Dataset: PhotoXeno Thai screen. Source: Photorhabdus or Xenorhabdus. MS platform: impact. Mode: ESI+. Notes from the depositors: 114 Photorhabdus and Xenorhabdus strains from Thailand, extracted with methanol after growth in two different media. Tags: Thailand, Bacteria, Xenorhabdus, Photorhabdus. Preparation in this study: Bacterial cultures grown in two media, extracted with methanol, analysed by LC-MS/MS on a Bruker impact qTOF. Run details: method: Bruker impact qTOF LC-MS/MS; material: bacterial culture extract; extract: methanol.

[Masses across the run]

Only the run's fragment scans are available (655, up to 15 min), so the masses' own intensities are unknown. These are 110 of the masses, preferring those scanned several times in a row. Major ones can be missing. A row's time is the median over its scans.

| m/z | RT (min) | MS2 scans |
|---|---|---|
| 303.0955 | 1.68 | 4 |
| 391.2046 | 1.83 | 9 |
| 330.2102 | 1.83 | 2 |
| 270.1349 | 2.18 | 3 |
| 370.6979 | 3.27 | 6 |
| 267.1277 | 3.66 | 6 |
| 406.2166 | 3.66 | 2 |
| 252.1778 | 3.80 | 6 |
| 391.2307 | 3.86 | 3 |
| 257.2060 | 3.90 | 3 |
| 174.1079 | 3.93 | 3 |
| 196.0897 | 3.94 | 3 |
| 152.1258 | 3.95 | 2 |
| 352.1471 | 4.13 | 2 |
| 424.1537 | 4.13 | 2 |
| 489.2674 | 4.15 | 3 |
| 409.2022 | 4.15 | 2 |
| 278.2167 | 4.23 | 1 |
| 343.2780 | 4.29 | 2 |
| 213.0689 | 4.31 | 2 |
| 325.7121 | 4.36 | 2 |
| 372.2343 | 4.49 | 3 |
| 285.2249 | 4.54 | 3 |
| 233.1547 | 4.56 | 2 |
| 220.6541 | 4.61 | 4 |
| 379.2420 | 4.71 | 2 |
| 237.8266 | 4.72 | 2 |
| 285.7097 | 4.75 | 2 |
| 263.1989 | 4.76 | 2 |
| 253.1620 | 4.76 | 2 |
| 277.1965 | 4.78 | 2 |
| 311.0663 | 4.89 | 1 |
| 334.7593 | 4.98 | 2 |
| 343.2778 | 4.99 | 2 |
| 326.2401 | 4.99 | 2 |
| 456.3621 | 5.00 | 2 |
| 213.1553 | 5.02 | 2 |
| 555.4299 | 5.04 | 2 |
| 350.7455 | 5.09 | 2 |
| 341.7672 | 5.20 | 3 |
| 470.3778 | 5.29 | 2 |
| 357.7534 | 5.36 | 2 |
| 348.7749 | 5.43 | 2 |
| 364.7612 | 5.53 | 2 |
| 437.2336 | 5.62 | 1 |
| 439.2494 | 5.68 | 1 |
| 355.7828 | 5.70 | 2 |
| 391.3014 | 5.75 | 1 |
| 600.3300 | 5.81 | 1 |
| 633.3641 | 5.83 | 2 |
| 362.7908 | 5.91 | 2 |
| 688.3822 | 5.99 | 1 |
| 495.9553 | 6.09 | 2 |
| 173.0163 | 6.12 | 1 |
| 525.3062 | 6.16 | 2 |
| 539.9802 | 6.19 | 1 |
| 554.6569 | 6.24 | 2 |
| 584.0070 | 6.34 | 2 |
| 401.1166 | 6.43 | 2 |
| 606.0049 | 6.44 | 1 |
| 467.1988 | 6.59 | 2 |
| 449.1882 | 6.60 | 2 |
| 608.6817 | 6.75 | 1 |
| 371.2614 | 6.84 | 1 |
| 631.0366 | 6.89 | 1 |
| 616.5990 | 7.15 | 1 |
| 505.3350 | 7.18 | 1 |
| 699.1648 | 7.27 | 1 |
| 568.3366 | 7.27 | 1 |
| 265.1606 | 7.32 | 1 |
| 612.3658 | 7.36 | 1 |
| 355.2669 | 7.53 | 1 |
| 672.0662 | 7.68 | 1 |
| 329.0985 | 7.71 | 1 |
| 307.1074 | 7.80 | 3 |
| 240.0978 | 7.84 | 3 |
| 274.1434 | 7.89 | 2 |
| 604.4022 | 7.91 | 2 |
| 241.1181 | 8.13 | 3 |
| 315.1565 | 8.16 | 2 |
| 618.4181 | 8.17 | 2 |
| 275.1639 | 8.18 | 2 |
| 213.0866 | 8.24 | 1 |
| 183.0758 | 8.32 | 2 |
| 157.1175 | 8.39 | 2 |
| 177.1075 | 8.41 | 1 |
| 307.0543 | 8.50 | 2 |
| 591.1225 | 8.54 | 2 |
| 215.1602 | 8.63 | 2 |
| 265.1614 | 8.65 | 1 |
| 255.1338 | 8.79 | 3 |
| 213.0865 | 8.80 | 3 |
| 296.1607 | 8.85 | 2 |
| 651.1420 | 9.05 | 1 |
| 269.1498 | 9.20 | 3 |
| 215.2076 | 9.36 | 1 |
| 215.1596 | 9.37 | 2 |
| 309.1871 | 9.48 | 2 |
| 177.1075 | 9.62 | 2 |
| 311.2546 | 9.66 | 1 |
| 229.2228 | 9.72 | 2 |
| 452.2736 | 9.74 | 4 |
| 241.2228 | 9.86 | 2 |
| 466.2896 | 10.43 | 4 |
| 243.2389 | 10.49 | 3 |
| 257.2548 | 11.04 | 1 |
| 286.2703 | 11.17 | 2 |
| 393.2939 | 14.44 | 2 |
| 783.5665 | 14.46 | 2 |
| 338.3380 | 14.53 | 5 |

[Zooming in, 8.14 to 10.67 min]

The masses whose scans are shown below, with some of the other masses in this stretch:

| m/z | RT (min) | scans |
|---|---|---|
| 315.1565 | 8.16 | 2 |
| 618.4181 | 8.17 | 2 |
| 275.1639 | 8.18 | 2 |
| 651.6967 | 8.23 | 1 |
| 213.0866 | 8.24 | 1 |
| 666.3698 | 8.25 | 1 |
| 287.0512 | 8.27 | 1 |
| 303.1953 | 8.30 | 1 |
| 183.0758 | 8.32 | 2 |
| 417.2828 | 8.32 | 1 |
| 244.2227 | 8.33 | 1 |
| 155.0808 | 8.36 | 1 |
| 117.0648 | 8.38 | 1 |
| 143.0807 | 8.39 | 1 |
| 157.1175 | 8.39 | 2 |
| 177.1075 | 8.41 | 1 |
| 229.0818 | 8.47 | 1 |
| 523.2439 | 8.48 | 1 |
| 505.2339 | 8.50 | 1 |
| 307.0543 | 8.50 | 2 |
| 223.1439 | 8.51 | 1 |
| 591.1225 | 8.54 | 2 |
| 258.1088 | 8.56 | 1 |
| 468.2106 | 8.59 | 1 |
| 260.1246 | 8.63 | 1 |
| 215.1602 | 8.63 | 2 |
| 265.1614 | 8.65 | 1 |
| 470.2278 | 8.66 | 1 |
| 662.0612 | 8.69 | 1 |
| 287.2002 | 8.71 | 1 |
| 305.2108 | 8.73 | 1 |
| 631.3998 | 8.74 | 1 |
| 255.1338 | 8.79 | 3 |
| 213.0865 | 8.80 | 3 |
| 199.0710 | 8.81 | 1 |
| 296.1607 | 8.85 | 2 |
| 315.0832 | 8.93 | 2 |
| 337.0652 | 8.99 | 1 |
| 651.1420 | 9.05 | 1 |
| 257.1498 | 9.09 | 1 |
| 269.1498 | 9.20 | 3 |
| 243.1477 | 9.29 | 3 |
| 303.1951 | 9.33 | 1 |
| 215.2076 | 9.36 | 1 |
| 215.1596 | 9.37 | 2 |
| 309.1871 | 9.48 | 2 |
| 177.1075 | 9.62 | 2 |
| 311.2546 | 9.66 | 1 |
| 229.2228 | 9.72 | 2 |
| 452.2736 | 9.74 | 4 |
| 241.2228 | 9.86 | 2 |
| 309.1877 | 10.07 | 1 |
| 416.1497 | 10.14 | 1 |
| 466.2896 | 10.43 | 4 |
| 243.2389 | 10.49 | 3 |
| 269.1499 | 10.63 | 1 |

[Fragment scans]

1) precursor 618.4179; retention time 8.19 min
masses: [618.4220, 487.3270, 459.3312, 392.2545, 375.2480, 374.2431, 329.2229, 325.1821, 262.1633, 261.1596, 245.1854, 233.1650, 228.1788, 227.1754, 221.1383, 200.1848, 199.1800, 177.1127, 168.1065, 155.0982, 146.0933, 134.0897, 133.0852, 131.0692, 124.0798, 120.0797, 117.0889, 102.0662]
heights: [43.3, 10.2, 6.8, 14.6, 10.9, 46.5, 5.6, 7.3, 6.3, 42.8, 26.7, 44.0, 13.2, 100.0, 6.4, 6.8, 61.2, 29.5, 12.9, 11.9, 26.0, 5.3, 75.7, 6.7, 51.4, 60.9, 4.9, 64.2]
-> Likely formula C33H55N5O6 ([M+H]+, ion C33H56N5O6+). Confidence 0.98.

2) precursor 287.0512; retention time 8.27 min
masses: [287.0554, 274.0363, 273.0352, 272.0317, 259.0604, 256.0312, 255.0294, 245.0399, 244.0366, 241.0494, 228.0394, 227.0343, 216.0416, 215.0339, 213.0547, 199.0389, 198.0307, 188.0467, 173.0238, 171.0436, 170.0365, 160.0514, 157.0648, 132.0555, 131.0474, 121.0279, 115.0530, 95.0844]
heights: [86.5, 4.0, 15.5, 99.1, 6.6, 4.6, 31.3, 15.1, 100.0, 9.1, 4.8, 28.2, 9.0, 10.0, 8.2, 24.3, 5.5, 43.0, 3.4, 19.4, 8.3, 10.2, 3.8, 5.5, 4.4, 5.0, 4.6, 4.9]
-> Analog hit: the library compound | COc1cc(O)cc2oc3cc(O)ccc3c(=O)c12 | [M+H]+ | delta +27.9949 | +CO. (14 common, 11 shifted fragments) Ion C15H11O6+, neutral C15H10O6. Treat the relationship as a lead only.

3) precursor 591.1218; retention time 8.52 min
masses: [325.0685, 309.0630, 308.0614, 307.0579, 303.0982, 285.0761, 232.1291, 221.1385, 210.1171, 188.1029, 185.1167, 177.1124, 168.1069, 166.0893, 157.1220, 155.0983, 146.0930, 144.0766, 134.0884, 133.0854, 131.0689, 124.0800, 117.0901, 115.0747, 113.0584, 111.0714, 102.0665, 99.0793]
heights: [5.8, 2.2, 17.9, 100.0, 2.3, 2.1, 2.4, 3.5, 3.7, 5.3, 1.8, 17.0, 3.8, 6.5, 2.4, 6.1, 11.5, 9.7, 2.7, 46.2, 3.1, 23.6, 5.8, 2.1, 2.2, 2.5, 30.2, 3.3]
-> Composition C32H24NaO10+; not identified further. Confidence 0.92.

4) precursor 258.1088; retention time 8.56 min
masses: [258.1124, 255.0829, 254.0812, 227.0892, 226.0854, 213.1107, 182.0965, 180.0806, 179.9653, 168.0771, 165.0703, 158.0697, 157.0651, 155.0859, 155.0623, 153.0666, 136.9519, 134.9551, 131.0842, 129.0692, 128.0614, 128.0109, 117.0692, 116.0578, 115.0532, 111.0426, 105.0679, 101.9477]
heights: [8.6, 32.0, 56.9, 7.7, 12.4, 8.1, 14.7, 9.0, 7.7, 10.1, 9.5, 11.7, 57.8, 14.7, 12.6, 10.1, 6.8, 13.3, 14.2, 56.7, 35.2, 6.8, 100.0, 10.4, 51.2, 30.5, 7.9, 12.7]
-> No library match. No formula scored well. Precursor loses C5H7NO3 to 129.0692.

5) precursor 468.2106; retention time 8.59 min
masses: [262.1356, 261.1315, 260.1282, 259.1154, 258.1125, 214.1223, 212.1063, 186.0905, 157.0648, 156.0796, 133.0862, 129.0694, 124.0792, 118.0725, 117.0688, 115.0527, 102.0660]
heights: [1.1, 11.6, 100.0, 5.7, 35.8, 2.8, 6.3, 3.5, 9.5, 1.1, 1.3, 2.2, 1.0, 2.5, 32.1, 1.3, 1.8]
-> Tentative composition C25H30N3O6+. Confidence 0.51.
Ranked candidates for C25H29N3O6 [M+H]+:
- CCOC(=O)C(CCc1ccccc1)N(N=O)C(C)C(=O)N1Cc2ccccc2CC1C(=O)O: 19%
- something else: 81%

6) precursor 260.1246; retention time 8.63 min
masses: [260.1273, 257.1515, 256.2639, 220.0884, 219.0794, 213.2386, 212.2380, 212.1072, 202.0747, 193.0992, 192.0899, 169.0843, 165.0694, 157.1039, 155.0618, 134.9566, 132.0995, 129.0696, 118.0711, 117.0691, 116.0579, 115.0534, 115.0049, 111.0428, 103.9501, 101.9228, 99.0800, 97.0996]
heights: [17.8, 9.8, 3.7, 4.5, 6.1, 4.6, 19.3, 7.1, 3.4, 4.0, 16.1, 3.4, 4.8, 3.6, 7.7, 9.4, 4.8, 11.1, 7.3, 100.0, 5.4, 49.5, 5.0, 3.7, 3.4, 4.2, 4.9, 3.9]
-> Tentative composition C15H18NO3+. This scan alone may not settle the call. Confidence 0.71.

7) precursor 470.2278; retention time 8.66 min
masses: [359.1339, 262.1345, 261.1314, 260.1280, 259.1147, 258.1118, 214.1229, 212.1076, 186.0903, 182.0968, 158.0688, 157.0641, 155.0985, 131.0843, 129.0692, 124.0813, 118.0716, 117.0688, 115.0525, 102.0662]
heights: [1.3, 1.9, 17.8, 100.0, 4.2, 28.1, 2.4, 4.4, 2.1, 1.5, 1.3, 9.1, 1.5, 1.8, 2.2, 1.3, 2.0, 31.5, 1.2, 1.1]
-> Tentative composition C25H32N3O6+. Confidence 0.51.

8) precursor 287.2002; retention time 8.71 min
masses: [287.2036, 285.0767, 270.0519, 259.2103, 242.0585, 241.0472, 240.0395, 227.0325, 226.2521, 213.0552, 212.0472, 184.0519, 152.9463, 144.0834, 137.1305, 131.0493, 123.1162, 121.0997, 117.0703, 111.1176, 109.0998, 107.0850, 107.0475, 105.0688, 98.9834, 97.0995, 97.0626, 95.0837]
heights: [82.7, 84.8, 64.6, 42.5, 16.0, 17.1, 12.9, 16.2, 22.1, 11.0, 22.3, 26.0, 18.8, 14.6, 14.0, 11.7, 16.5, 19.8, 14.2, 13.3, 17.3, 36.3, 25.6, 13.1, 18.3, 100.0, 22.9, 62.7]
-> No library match. No formula scored well. Small ions: 111.1176 C8H15+, 97.0995 C7H13+.

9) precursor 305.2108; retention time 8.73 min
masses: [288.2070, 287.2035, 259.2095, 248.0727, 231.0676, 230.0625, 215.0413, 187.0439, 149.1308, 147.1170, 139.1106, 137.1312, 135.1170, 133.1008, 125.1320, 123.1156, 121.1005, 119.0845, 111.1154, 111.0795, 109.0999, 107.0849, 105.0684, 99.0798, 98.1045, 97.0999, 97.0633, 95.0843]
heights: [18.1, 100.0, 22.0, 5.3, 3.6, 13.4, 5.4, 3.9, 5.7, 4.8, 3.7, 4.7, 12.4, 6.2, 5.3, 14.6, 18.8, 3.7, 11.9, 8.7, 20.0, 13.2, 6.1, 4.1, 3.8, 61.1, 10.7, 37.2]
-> Tentative composition C19H29O3+. This scan alone may not settle the call. Confidence 0.80.

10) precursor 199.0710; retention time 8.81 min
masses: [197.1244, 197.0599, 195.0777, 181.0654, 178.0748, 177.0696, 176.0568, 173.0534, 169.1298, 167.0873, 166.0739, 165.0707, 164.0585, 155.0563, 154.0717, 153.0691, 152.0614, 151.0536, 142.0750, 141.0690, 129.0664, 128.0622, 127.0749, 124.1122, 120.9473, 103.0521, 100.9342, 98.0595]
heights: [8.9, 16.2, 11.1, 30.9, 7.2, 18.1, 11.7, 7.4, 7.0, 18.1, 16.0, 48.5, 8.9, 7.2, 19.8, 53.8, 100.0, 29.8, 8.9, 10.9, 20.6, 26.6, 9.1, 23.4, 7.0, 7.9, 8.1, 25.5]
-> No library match. No formula scored well.

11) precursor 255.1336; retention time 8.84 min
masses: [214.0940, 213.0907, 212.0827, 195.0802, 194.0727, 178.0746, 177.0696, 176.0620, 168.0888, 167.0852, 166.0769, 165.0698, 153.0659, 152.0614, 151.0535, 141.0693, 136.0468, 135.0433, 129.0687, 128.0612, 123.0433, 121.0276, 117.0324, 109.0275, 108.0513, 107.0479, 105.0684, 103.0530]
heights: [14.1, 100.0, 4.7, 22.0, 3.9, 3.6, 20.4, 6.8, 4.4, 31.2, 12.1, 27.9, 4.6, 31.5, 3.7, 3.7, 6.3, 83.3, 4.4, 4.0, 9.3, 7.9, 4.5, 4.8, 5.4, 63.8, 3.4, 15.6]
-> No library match. Candidate ion formulas, none certain: C17H19O2+ 0.39.

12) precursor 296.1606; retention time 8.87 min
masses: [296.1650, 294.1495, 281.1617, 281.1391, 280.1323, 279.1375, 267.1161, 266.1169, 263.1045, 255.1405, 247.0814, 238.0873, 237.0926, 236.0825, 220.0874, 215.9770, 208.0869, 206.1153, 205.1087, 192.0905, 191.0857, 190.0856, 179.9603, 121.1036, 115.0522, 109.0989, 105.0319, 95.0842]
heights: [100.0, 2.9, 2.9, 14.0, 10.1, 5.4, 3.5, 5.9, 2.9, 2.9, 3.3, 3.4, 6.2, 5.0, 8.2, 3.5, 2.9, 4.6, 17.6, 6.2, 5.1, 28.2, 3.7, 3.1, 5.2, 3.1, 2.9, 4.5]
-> Tentative composition C19H22NO2+. Confidence 0.59.
Ranked candidates for C19H21NO2 [M+H]+:
- 6,7-dimethoxy-1-(2-phenylethyl)-3,4-dihydroisoquinoline, COc1cc2c(cc1OC)C(CCc1ccccc1)=NCC2: 21%
- 6,7-dimethoxy-1-(1-phenylethyl)-3,4-dihydroisoquinoline, COc1cc2c(cc1OC)C(C(C)c1ccccc1)=NCC2: 5%
- COc1cc2c(cc1OC)C(Cc1ccccc1C)=NCC2: 4%
- something else: 70%

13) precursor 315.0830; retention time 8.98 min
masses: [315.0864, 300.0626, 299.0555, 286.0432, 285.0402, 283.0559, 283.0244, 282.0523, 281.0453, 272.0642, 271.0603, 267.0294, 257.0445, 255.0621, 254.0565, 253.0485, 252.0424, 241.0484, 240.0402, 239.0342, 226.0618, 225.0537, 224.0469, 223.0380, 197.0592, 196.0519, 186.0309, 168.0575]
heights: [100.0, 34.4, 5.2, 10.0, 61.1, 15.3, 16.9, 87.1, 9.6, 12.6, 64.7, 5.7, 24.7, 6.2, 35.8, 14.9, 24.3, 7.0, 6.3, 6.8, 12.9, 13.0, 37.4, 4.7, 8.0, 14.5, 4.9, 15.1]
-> Likely formula C17H14O6 ([M+H]+, ion C17H15O6+). Confidence 0.81.

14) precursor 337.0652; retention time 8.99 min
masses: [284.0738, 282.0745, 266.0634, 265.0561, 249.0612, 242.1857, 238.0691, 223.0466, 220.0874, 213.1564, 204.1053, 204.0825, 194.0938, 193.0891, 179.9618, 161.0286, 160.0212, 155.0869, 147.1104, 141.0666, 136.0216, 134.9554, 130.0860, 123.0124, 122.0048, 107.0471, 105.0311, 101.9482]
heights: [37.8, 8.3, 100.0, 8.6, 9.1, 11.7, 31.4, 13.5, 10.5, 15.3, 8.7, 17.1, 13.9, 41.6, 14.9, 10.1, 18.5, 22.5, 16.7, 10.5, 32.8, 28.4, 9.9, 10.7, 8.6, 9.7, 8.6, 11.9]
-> Comes out with scan 13, and the two masses fit one molecule, C17H14O6, as [M+H]+ there and [M+Na]+ here. So this ion is probably C17H14NaO6+.

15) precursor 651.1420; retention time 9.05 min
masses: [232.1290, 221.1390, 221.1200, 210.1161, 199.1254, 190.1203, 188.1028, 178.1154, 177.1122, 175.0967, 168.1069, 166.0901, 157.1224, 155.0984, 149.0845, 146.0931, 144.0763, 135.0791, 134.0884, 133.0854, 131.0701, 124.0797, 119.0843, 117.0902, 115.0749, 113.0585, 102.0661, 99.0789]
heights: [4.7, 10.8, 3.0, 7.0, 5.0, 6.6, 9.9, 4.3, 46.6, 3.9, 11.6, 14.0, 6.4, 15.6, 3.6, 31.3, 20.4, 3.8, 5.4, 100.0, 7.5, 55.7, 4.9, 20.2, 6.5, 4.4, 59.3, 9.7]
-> Tentative composition C34H28NaO12+. Confidence 0.78.

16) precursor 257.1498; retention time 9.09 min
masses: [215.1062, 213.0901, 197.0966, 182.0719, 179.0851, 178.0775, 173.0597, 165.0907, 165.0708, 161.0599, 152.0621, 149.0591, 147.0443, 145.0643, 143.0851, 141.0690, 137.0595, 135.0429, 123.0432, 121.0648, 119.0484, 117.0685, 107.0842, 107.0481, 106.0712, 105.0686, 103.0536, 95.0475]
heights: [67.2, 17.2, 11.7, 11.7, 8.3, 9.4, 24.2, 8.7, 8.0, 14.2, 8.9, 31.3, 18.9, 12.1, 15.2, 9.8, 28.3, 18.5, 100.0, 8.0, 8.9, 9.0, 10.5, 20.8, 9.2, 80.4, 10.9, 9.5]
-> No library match. Candidate ion formulas, none certain: C17H21O2+ 0.46.

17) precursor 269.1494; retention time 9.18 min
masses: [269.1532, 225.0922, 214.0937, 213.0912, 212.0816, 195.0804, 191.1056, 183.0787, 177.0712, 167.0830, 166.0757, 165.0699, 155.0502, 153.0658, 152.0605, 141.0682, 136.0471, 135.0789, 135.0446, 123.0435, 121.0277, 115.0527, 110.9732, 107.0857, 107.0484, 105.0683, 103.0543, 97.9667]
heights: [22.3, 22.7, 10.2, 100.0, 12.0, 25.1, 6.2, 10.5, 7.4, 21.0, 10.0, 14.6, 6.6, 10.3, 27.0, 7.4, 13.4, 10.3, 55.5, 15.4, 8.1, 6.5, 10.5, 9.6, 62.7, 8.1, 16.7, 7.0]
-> Tentative composition C18H21O2+. This scan alone may not settle the call. Confidence 0.66.

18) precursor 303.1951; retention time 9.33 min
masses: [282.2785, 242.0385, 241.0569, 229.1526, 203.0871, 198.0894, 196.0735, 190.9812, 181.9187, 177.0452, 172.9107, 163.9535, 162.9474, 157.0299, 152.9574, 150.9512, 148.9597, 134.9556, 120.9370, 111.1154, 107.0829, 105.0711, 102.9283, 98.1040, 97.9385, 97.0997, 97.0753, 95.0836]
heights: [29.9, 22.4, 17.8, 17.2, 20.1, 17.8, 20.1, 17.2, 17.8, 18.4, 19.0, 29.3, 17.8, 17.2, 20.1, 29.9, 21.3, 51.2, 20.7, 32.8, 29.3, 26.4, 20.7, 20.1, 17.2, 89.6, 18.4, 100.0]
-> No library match. No formula scored well. Small ions: 111.1154 C8H15+, 97.0997 C7H13+.

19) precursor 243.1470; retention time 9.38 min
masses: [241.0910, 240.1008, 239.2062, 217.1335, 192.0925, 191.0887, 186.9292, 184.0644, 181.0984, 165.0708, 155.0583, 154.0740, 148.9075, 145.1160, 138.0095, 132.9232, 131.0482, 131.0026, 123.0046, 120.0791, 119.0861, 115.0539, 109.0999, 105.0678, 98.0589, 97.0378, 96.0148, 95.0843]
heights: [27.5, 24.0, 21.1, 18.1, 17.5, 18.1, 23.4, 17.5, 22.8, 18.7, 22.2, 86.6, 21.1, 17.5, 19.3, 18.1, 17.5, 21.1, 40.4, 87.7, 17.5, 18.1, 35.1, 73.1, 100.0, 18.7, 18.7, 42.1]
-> Tentative composition C15H19N2O+. This scan alone may not settle the call. Some main peaks are unassigned, so the spectrum may be mixed.

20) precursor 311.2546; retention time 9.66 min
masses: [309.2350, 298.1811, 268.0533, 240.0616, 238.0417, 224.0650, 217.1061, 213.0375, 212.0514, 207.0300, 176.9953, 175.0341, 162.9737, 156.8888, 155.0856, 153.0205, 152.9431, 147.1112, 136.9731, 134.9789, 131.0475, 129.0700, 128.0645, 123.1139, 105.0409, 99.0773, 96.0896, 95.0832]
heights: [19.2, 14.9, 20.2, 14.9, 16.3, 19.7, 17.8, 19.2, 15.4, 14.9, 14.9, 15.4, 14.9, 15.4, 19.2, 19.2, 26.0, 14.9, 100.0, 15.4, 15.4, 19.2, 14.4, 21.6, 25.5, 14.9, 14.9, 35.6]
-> Tentative composition C19H35O3+. This scan alone may not settle the call. Some main peaks are unassigned, so the spectrum may be mixed.

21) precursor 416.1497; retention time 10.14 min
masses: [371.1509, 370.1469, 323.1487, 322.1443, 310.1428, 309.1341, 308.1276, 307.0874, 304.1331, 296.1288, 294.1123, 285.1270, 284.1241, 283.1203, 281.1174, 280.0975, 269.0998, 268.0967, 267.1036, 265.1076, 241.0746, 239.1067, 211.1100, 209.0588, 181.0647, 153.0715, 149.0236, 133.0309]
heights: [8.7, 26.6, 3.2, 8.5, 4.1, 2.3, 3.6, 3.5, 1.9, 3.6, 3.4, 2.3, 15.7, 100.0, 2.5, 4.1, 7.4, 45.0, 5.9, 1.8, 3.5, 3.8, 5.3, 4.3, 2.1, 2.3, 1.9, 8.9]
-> Likely formula C22H25NO5S ([M+H]+, ion C22H26NO5S+). Confidence 0.94. Likely class: Carboxylic acids and derivatives.

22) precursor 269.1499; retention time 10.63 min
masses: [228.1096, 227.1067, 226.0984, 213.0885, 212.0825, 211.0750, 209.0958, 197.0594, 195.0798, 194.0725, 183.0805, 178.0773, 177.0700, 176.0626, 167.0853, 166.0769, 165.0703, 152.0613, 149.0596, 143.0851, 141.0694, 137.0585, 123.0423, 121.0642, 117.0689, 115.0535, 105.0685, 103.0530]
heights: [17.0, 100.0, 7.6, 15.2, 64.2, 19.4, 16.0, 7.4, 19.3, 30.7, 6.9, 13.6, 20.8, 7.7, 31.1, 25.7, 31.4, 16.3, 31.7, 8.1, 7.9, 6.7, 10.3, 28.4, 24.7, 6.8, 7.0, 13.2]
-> Best formula C18H20O2 as [M+H]+; not identified further.

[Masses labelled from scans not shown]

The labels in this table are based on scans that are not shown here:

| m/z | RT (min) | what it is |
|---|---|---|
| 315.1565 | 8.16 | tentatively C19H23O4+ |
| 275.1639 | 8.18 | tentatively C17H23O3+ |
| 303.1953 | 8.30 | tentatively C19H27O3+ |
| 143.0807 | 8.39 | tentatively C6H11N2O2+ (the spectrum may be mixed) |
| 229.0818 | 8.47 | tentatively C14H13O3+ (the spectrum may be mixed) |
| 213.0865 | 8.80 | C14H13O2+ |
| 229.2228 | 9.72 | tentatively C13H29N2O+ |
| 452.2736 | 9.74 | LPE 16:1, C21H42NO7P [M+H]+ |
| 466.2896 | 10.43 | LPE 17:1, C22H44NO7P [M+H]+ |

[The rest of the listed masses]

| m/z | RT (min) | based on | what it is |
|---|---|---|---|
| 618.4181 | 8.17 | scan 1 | probably C33H55N5O6 [M+H]+ |
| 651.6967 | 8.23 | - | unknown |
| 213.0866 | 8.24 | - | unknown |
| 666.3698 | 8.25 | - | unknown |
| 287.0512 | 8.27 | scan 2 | probably C15H10O6 [M+H]+ |
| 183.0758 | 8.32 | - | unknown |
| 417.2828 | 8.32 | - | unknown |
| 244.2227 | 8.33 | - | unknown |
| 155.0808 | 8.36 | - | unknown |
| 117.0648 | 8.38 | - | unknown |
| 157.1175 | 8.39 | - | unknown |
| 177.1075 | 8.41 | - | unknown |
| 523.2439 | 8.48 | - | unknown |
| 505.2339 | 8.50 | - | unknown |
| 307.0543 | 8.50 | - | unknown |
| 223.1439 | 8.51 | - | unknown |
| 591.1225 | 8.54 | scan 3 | C32H24NaO10+ |
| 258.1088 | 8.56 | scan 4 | unknown |
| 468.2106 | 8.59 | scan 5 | tentatively C25H30N3O6+ |
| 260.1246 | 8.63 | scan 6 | tentatively C15H18NO3+ |
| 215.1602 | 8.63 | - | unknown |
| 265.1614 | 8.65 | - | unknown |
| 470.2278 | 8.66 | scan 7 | tentatively C25H32N3O6+ |
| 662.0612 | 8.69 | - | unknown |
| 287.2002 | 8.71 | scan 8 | unknown |
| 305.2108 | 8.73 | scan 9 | tentatively C19H29O3+ |
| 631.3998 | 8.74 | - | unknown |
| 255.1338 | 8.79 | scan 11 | unknown |
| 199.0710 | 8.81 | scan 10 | unknown |
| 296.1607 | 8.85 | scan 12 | tentatively C19H22NO2+ |
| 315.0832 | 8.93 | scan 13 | probably C17H14O6 [M+H]+ |
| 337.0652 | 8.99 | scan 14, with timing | probably [M+Na]+ of the molecule that gives 315.0832 (C17H14O6) |
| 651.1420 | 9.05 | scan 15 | tentatively C34H28NaO12+ |
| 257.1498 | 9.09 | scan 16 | unknown |
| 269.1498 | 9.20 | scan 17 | tentatively C18H21O2+ |
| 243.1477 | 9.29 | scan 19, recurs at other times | tentatively C15H19N2O+ (the spectrum may be mixed) (perhaps background, or a peak's tail) |
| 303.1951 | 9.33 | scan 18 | unknown |
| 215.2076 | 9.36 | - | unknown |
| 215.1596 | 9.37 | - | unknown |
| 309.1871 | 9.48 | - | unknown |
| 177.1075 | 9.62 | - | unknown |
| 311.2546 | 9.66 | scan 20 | tentatively C19H35O3+ (the spectrum may be mixed) |
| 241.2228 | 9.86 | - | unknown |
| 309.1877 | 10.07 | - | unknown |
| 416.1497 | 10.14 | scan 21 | probably C22H25NO5S [M+H]+ |
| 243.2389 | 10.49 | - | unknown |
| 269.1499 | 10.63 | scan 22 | probably C18H20O2 [M+H]+ |

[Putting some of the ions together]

- At 8.93 min, 2 masses probably come from one molecule, C17H14O6: 315.0832 [M+H]+ and 337.0652 [M+Na]+.